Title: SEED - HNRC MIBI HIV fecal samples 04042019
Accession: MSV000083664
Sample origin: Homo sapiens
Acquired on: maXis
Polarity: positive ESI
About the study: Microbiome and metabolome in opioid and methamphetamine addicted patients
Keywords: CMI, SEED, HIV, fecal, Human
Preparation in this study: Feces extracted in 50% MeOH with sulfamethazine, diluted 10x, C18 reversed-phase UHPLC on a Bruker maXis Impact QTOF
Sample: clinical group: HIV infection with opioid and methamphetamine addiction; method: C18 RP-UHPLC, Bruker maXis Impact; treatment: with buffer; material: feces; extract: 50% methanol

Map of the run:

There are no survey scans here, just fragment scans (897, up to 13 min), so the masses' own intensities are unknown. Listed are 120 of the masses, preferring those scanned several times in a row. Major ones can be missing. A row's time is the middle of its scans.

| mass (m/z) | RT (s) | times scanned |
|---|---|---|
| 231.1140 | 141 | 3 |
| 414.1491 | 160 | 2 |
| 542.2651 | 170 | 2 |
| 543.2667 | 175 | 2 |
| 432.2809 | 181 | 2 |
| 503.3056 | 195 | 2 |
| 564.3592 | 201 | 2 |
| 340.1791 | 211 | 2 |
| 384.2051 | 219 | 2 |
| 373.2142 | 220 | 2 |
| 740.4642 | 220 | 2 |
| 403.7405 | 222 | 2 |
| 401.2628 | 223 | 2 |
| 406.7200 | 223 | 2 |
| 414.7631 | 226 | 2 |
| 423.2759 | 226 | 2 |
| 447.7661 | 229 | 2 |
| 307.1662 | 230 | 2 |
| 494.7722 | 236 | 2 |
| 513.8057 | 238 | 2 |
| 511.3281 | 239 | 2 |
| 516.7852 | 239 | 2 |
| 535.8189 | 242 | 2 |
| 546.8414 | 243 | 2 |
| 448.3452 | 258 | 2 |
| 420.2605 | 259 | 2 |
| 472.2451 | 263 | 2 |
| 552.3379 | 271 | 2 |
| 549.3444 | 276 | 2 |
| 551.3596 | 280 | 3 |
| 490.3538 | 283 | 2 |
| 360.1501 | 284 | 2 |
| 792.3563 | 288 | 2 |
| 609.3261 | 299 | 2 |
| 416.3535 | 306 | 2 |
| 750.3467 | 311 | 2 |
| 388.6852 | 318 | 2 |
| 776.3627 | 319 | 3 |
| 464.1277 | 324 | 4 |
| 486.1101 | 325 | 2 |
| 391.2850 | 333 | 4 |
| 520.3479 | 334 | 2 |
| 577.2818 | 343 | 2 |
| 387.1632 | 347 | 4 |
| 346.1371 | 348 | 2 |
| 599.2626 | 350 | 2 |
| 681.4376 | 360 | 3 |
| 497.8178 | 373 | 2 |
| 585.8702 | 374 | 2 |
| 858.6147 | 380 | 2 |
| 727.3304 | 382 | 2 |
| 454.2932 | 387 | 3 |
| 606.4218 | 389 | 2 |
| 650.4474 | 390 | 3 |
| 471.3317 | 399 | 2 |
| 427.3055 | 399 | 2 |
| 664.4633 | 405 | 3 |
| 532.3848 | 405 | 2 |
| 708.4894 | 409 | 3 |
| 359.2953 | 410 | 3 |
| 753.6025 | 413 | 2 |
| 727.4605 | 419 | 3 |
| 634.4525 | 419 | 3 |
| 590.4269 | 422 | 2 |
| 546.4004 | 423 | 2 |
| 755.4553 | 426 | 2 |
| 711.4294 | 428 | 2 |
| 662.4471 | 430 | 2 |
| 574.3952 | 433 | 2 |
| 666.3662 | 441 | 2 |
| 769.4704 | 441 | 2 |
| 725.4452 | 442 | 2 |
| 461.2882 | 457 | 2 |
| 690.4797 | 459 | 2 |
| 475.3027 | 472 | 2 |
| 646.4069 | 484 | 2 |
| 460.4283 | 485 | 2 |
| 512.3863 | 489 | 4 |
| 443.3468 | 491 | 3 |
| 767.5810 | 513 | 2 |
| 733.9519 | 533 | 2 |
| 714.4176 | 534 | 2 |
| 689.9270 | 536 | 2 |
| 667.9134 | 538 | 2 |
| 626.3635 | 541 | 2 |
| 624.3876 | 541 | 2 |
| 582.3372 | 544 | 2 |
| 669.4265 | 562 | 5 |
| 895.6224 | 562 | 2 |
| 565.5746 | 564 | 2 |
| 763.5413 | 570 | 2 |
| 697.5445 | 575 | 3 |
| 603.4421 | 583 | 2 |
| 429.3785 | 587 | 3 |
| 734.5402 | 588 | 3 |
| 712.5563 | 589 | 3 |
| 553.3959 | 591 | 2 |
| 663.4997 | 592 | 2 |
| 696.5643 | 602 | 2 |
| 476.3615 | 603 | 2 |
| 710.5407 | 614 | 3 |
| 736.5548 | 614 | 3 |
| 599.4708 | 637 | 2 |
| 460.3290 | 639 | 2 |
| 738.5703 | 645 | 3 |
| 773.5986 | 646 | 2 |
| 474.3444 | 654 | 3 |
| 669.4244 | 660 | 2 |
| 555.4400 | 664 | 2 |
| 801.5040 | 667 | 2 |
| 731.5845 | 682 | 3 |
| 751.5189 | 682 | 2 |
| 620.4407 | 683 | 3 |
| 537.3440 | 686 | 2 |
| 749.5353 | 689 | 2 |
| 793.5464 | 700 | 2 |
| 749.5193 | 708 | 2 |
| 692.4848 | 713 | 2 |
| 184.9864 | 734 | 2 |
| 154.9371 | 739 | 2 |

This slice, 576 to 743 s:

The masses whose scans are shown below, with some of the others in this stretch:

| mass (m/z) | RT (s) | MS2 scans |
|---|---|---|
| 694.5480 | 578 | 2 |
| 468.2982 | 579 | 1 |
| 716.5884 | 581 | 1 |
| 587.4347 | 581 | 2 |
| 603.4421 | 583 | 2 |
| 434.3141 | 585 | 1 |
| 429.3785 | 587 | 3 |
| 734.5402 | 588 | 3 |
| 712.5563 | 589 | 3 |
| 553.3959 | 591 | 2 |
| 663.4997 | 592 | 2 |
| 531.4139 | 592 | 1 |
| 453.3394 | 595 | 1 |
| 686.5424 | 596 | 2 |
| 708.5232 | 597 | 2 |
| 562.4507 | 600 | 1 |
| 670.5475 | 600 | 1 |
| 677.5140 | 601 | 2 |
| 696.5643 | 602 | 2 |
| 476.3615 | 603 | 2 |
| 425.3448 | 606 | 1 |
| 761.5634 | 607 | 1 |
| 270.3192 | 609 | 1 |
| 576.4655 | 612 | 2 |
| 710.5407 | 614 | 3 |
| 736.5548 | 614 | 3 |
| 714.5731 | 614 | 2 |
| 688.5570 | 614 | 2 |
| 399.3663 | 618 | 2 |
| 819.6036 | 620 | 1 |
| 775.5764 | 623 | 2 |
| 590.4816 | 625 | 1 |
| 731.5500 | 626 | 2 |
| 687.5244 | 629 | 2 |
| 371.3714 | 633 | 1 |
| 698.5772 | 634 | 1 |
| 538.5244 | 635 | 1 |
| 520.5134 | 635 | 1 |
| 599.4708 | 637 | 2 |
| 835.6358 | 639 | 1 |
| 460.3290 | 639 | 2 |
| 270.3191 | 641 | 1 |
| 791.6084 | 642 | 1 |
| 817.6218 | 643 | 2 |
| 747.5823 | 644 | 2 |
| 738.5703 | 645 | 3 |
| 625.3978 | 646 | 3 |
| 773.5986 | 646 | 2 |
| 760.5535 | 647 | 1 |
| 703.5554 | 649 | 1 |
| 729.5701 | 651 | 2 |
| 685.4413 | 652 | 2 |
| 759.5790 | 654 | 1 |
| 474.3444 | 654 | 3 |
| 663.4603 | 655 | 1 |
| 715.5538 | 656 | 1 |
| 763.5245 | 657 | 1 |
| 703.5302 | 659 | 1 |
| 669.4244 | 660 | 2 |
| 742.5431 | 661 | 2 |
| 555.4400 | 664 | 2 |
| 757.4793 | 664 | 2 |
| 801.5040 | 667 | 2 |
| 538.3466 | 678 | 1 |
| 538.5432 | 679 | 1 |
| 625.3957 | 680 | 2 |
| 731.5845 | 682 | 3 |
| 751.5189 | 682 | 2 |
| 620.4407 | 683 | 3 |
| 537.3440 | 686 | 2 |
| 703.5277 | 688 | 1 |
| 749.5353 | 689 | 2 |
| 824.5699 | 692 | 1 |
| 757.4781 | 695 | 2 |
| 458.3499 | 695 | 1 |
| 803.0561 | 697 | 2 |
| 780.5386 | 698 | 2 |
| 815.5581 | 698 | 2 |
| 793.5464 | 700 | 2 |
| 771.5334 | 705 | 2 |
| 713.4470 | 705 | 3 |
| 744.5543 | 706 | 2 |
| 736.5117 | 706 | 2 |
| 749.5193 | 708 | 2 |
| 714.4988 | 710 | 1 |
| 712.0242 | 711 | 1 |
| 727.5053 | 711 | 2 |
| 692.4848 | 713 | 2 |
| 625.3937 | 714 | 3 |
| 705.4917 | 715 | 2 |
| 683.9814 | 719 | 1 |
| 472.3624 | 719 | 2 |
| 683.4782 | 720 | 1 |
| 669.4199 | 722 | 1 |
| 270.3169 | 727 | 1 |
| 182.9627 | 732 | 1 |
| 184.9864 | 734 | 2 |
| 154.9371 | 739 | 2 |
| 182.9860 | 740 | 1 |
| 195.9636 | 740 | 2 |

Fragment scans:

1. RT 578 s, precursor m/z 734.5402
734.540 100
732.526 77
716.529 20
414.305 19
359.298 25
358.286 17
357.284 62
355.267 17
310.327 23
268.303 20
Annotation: Losses from the precursor: H2O to 716.529. C44H73NNaO6+; most likely C44H73NO6 as [M+Na]+. No structure assigned. Confidence 0.73. Class: Steroids and steroid derivatives. This scan alone may not settle the call.
Ranked candidates for C44H73NO6 [M+Na]+: CCCCCC=CCC=CCCCCCCCC(=O)OC1CCC2(C)C(CCC3C2CC(O)C2(C)C(C(C)CCC(=O)NCC(=O)O)CCC32)C1 (39%); something else (61%)

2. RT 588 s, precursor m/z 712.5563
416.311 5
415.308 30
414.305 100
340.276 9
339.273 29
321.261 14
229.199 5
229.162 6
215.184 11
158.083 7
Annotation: Appears at about the same time as scan 1, and together they fit one molecule, C44H73NO6, as [M+Na]+ there and [M+H]+ here. Fragment formulas: 414.305 C26H40NO3+, 339.273 C24H35O+, 321.261 C24H33+, 229.162 C16H21O+, 158.083 C7H12NO3+. [M+H]+ of C44H73NO6; a weak lead is CCCCCC=CCC=CCCCCCCCC(=O)OC1CCC2(C)C(CCC3C2CC(O)C2(C)C(C(C)CCC(=O)NCC(=O)O)CCC32)C1 or something close to it. Confidence 0.59.

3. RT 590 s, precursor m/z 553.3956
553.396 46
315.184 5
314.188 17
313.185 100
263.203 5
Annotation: C30H58NaO5S+; most likely C30H58O5S as [M+Na]+. No structure assigned. Confidence 0.71.
Ranked candidates for C30H58O5S [M+Na]+: Didodecyl 3,3'-sulphinylbispropionate, CCCCCCCCCCCCOC(=O)CC[S+]([O-])CCC(=O)OCCCCCCCCCCCC (37%); something else (63%)

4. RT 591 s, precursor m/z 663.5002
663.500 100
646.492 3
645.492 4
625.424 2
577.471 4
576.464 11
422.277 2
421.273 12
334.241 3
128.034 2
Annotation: Losses from the precursor: H2O to 645.492. Tentative formulas, best first: C38H67N2O7+ 0.10.

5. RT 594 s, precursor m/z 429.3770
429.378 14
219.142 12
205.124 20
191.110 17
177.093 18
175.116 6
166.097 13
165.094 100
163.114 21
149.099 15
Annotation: Tentative composition C29H49O2+. This scan alone may not settle the call. Some main peaks are unassigned, so the spectrum may be mixed.

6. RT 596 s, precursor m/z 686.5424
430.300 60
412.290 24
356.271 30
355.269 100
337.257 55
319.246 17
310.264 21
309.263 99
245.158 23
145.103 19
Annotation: By mass alone: 145.103 C11H13+.

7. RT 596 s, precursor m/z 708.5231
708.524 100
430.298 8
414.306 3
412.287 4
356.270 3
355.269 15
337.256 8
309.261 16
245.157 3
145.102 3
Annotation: C42H71NNaO6+; most likely C42H71NO6 as [M+Na]+. No structure assigned. Confidence 0.87. Class: Steroids and steroid derivatives. This ion alone may not settle the call.

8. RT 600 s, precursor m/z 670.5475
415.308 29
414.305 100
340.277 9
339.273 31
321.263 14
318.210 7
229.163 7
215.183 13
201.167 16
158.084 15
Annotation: Tentative composition C42H72NO5+. This scan alone may not settle the call.

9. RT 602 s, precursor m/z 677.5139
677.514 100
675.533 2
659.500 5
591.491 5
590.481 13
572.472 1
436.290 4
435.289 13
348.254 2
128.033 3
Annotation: Fragment formulas: 659.500 C37H68N2NaO6+, 435.289 C22H40N2NaO5+, 128.033 C3H7NNaO3+. C37H70N2NaO7+; most likely C37H70N2O7 as [M+Na]+. No structure assigned. Confidence 0.97. Class: Carboxylic acids and derivatives.
Ranked candidates for C37H70N2O7 [M+Na]+: CC(C)CCCCCCCCCCCC(=O)OC(CCCCCCCCCCCC(C)C)CC(=O)NCC(=O)NC(CO)C(=O)O (48%); NAGlySer 15:0/17:0, CCCCCCCCCCCCCCC(=O)OC(CCCCCCCC)CCCCCCCC(=O)NCC(=O)NC(CO)C(=O)O (7%); CCCC(C)CCCCCCCCCC(CC(=O)NCC(=O)NC(CO)C(=O)O)OC(=O)CCCCCCCCCCCC(C)C (5%); something else (40%)

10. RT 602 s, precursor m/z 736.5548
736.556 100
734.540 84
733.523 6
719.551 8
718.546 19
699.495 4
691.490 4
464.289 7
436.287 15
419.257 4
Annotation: Losses from the precursor: H2O to 718.546. Tentative composition C44H75NNaO6+. This scan alone may not settle the call.

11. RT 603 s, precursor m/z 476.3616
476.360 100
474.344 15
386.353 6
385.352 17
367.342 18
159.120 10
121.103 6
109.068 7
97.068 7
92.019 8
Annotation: By mass alone: 121.103 C9H13+.

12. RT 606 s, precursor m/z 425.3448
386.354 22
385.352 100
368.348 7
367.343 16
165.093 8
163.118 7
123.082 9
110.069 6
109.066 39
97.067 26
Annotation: By mass alone: 123.082 C8H11O+, 109.066 C7H9O+. Tentative formulas, best first: C29H45O2+ 0.27.

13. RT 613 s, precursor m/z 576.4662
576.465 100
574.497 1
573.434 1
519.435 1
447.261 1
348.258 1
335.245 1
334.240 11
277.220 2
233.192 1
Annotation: Tentative formulas, best first: C35H62NO5+ 0.16.

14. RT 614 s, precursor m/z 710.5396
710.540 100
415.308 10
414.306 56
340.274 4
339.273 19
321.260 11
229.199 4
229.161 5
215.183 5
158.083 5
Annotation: Tentative composition C44H72NO6+. This scan alone may not settle the call. Confidence 0.59.
Ranked candidates for C44H71NO6 [M+H]+: CCC=CCC=CCC=CCCCCCCCC(=O)OC1CCC2(C)C(CCC3C2CC(O)C2(C)C(C(C)CCC(=O)NCC(=O)O)CCC32)C1 (26%); something else (74%)

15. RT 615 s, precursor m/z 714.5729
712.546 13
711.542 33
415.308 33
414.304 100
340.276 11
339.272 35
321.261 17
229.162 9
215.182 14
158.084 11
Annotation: C44H76NO6+; most likely C44H75NO6 as [M+H]+. No structure assigned. This scan alone may not settle the call. Confidence 0.84.

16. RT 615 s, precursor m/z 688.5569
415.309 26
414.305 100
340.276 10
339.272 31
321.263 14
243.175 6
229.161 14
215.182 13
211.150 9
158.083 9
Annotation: Peaks explained: 414.305 C26H40NO3+, 339.272 C24H35O+, 321.263 C17H37O5+, 229.161 C16H21O+. [M+H]+ of C42H73NO6; a weak lead is CCCCCCCCCCCCCCCC(=O)OC1CCC2(C)C(CCC3C2CC(O)C2(C)C(C(C)CCC(=O)NCC(=O)O)CCC32)C1 or something close to it. Confidence 0.59.

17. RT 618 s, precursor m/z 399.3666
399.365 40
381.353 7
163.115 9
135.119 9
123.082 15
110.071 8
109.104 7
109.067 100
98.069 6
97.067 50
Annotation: By mass alone: 135.119 C10H15+, 123.082 C8H11O+.

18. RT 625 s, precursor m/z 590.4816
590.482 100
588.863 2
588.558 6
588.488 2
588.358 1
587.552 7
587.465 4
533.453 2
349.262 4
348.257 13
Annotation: Tentative composition C34H65NNaO5+. This scan alone may not settle the call.

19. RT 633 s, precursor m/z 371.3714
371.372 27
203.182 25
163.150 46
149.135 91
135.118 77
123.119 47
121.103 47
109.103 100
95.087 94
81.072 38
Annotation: Fragment formulas: 149.135 C11H17+, 135.118 C10H15+, 121.103 C9H13+, 95.087 C7H11+. The ion is C27H47+. Confidence 1.00.

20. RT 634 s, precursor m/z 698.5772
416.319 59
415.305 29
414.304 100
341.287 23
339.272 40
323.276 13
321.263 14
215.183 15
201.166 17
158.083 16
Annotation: By mass alone: 158.083 C7H12NO3+.

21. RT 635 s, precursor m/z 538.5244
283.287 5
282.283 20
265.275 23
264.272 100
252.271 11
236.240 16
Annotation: Marker ions: 264.272 d18:1 sphingoid base. Cer 18:1;O2/16:0, C34H67NO3, [M+H]+ (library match).

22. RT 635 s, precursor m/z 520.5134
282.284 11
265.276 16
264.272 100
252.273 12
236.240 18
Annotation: Appears at about the same time as scan 21, and together they fit one molecule, C34H67NO3, as [M+H]+ there and [M+H-H2O]+ here. That would make the ion C34H66NO2+.

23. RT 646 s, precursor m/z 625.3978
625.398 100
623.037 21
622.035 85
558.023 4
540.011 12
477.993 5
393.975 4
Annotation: Tentative composition C32H58NaO10+. This ion alone may not settle the call. Some main peaks are unassigned, so the spectrum may be mixed.

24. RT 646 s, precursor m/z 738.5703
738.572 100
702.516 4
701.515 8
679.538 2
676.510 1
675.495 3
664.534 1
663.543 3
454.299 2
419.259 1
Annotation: Losses from the precursor: C2H5NO2 to 663.543. Tentative composition C44H77NNaO6+. This ion alone may not settle the call.

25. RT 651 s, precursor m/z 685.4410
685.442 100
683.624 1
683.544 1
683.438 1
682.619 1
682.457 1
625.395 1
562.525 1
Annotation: Tentative composition C42H63NaO4P+. This ion alone may not settle the call.

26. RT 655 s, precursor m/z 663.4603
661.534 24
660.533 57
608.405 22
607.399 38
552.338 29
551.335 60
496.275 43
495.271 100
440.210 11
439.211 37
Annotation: Losses from the precursor: C4H8 to 607.399. Assigned product ions: 551.335 C34H48O4P+, 495.271 C30H40O4P+. Likely Tris(2,4-di-tert-butylphenyl)phosphate, CC(C)(C)c1ccc(OP(=O)(Oc2ccc(C(C)(C)C)cc2C(C)(C)C)Oc2ccc(C(C)(C)C)cc2C(C)(C)C)c(C(C)(C)C)c1 (C42H63O4P, [M+H]+). Confidence 0.81.
Ranked candidates for C42H63O4P [M+H]+: Tris(2,4-di-tert-butylphenyl)phosphate, CC(C)(C)c1ccc(OP(=O)(Oc2ccc(C(C)(C)C)cc2C(C)(C)C)Oc2ccc(C(C)(C)C)cc2C(C)(C)C)c(C(C)(C)C)c1 (81%); something else (19%)

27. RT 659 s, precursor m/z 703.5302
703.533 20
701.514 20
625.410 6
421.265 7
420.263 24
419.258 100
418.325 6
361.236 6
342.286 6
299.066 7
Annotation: The ion is C44H72NaO5+. This ion alone may not settle the call. Confidence 0.93.

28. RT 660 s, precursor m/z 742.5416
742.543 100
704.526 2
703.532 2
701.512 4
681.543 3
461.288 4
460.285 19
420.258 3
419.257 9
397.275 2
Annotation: Tentative composition C39H78NNaO8P+. This scan alone may not settle the call. Confidence 0.64.

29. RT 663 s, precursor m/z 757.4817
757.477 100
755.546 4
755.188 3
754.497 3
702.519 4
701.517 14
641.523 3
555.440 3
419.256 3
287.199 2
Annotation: Tentative composition C39H70N2O10P+. This scan alone may not settle the call.

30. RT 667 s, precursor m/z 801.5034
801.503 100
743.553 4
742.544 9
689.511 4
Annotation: Tentative composition C46H70N2NaO8+.

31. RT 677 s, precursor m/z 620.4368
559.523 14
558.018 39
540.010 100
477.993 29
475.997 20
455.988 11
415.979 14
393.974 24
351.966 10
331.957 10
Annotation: Tentative composition C32H62NO10+. This scan alone may not settle the call. Some main peaks are unassigned, so the spectrum may be mixed.

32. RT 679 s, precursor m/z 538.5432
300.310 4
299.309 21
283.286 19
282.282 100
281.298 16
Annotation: Tentative composition C34H69N2O2+. What was isolated is the M+1 isotope of that ion. Confidence 0.58.

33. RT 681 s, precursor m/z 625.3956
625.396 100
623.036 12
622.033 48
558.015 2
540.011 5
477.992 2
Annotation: Tentative composition C32H58NaO10+. This ion alone may not settle the call.

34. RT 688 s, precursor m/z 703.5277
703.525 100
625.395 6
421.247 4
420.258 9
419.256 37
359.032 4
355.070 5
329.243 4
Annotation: Tentative composition C39H72N2NaO7+. This scan alone may not settle the call. Confidence 0.68.

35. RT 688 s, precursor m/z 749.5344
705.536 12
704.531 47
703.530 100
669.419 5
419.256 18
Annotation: Losses from the precursor: CH2O2 to 703.530. Tentative formulas, best first: C42H73N2O9+ 0.57. Top candidate: [M+H]+ of C42H72N2O9. Assuming C42H73N2O9+: assigned product ions: 703.530 C41H71N2O7+, 419.256 C23H35N2O5+.

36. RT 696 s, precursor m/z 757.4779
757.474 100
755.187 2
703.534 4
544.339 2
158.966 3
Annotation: Tentative composition C38H70NaO13+. This ion alone may not settle the call.

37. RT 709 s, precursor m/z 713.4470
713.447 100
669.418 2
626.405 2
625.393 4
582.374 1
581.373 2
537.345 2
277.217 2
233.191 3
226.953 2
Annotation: Tentative composition C36H66NaO12+. This ion alone may not settle the call. Confidence 0.59.

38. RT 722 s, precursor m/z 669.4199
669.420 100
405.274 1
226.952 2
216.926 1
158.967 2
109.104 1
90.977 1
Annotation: The ion is C34H62NaO11+. This ion alone may not settle the call.

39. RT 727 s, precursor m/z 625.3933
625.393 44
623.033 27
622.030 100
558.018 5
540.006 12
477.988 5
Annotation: The ion is C32H58NaO10+. This ion alone may not settle the call. Some main peaks are unassigned, so the spectrum may be mixed.

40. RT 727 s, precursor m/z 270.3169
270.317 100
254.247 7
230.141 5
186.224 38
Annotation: The ion is C18H40N+. Confidence 0.95. Class: Organonitrogen compounds.

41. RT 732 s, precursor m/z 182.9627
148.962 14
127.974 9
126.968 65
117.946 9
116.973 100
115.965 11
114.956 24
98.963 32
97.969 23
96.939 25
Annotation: Likely inorganic or metal-containing ion. Confidence 0.80.

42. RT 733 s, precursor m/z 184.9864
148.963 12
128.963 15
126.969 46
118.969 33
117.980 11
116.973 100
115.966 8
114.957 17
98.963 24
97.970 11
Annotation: Likely inorganic or metal-containing ion. Confidence 0.80.

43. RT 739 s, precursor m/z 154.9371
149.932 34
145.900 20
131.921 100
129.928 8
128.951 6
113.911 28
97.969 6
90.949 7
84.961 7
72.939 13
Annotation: Likely inorganic or metal-containing ion. Confidence 0.80.

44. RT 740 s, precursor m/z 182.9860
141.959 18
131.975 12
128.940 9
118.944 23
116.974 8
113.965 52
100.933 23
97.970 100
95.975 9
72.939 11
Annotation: Likely inorganic or metal-containing ion. Confidence 0.80.

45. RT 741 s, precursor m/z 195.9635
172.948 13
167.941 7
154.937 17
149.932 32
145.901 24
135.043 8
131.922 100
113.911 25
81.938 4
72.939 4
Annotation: Likely inorganic or metal-containing ion. Confidence 0.80.

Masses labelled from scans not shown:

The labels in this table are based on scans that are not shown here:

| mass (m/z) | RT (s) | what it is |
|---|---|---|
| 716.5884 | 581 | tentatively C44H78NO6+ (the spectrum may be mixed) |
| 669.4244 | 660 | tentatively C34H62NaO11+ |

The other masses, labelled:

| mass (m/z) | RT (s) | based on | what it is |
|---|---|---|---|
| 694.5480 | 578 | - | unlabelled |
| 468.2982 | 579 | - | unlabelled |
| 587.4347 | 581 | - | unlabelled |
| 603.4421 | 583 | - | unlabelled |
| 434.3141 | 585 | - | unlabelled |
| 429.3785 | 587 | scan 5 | tentatively C29H49O2+ (the spectrum may be mixed) |
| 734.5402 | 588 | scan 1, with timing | probably [M+Na]+ of the molecule that gives 712.5563 (C44H73NO6) |
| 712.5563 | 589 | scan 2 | tentatively CCCCCC=CCC=CCCCCCCCC(=O)OC1CCC2(C)C(CCC3C2CC(O)C2(C)C(C(C)CCC(=O)NCC(=O)O)CCC32)C1 or an isomer, C44H73NO6 [M+H]+ |
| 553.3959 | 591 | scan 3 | probably C30H58O5S [M+Na]+ |
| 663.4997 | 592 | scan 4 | unlabelled |
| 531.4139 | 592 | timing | probably [M+H]+ of the molecule that gives 553.3959 (C30H58O5S) |
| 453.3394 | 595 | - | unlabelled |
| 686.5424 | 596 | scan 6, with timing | probably [M+H]+ of the molecule that gives 708.5232 (C42H71NO6) |
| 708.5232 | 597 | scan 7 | probably C42H71NO6 [M+Na]+ |
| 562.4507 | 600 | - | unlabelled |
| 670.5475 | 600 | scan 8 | tentatively C42H72NO5+ |
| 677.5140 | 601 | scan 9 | probably C37H70N2O7 [M+Na]+ |
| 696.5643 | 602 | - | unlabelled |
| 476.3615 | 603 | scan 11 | unlabelled |
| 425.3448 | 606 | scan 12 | unlabelled |
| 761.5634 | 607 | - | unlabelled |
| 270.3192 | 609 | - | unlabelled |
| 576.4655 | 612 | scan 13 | unlabelled |
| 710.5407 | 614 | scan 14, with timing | tentatively C44H72NO6+, though it may just be [M+Na]+ of the molecule that gives 688.5570 (C42H73NO6) |
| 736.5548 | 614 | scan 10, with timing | probably [M+Na]+ of the molecule that gives 714.5731 (C44H75NO6) |
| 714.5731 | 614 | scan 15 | probably C44H75NO6 [M+H]+ |
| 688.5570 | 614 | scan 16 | tentatively CCCCCCCCCCCCCCCC(=O)OC1CCC2(C)C(CCC3C2CC(O)C2(C)C(C(C)CCC(=O)NCC(=O)O)CCC32)C1 or an isomer, C42H73NO6 [M+H]+ |
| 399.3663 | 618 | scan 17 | unlabelled |
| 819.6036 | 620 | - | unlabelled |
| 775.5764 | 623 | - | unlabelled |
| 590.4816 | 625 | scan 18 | tentatively C34H65NNaO5+ |
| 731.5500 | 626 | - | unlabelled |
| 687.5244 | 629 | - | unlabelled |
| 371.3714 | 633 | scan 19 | C27H47+ |
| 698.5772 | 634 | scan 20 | unlabelled |
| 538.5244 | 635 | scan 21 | putatively Cer 18:1;O2/16:0, C34H67NO3 [M+H]+ |
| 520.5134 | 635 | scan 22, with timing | probably [M+H-H2O]+ of the molecule that gives 538.5244 (putatively Cer 18:1;O2/16:0) |
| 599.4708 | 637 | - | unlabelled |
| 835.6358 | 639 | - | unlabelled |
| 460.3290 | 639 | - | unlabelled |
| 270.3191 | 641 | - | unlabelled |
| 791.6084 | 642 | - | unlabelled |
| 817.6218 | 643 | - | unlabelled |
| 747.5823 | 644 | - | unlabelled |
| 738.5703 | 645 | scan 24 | tentatively C44H77NNaO6+ |
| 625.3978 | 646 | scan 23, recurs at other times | tentatively C32H58NaO10+ (the spectrum may be mixed) (perhaps background, or a peak's tail) |
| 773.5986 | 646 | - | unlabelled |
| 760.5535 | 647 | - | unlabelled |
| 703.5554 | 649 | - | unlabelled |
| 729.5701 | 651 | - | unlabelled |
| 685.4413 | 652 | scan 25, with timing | probably [M+Na]+ of the molecule that gives 663.4603 (likely Tris(2,4-di-tert-butylphenyl)phosphate), usually a lab contaminant |
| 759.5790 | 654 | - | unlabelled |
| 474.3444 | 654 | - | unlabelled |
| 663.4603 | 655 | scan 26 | likely Tris(2,4-di-tert-butylphenyl)phosphate, C42H63O4P [M+H]+, usually a lab contaminant |
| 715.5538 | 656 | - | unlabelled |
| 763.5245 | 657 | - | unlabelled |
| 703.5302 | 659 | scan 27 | probably C44H72NaO5+ |
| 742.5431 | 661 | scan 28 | tentatively C39H78NNaO8P+ |
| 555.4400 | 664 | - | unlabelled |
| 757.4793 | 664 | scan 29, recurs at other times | tentatively C39H70N2O10P+ (perhaps background, or a peak's tail) |
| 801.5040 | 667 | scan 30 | tentatively C46H70N2NaO8+ |
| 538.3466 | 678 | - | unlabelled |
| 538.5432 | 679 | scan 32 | perhaps an isotope peak of C34H69N2O2+ |
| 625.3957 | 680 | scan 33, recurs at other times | tentatively C32H58NaO10+ (perhaps background, or a peak's tail) |
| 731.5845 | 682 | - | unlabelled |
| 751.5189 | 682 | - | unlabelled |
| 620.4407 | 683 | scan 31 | tentatively C32H62NO10+ (the spectrum may be mixed) |
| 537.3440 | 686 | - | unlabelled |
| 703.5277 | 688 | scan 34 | tentatively C39H72N2NaO7+ |
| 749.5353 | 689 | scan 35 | unlabelled |
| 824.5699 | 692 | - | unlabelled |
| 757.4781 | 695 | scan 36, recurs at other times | tentatively C38H70NaO13+ (perhaps background, or a peak's tail) |
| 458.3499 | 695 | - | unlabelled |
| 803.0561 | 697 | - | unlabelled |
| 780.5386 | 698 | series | likely an ethoxylated polymer, in a series 44.026 Da apart in neutral mass |
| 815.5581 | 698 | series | likely an ethoxylated polymer, in a series 44.026 Da apart in neutral mass |
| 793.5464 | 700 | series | likely an ethoxylated polymer, in a series 44.026 Da apart in neutral mass |
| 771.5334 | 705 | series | likely an ethoxylated polymer, in a series 44.026 Da apart in neutral mass |
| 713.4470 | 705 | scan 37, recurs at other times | tentatively C36H66NaO12+ (perhaps background, or a peak's tail) |
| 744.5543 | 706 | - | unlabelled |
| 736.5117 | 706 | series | likely an ethoxylated polymer, in a series 44.026 Da apart in neutral mass |
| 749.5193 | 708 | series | likely an ethoxylated polymer, in a series 44.026 Da apart in neutral mass |
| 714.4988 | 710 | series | likely an ethoxylated polymer, in a series 44.026 Da apart in neutral mass |
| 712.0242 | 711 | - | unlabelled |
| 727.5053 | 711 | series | likely an ethoxylated polymer, in a series 44.026 Da apart in neutral mass |
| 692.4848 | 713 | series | likely an ethoxylated polymer, in a series 44.026 Da apart in neutral mass |
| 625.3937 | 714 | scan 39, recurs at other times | probably C32H58NaO10+ (the spectrum may be mixed) (perhaps background, or a peak's tail) |
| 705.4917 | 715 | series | likely an ethoxylated polymer, in a series 44.026 Da apart in neutral mass |
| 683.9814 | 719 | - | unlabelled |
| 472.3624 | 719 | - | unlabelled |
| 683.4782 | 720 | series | likely an ethoxylated polymer, in a series 44.026 Da apart in neutral mass |
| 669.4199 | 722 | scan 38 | probably C34H62NaO11+ |
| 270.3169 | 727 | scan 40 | C18H40N+ |
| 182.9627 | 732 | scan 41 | probably an inorganic or metal-containing ion |
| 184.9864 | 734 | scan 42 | probably an inorganic or metal-containing ion |
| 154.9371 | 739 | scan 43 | probably an inorganic or metal-containing ion |
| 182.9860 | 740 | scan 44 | probably an inorganic or metal-containing ion |
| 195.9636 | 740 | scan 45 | probably an inorganic or metal-containing ion |

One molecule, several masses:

- At 589 s, 2 masses probably come from one molecule, tentatively CCCCCC=CCC=CCCCCCCCC(=O)OC1CCC2(C)C(CCC3C2CC(O)C2(C)C(C(C)CCC(=O)NCC(=O)O)CCC32)C1 or an isomer (C44H73NO6): 712.5563 [M+H]+ and 734.5402 [M+Na]+.
- At 591 s, 2 masses probably come from one molecule, C30H58O5S: 553.3959 [M+Na]+ and 531.4139 [M+H]+.
- At 597 s, 2 masses probably come from one molecule, C42H71NO6: 708.5232 [M+Na]+ and 686.5424 [M+H]+.
- At 614 s, 2 masses probably come from one molecule, C44H75NO6: 714.5731 [M+H]+ and 736.5548 [M+Na]+.
- At 635 s, 2 masses probably come from one molecule, putatively Cer 18:1;O2/16:0 (C34H67NO3): 538.5244 [M+H]+ and 520.5134 [M+H-H2O]+.
- At 655 s, 2 masses probably come from one molecule, likely Tris(2,4-di-tert-butylphenyl)phosphate (C42H63O4P), usually a lab contaminant: 663.4603 [M+H]+ and 685.4413 [M+Na]+.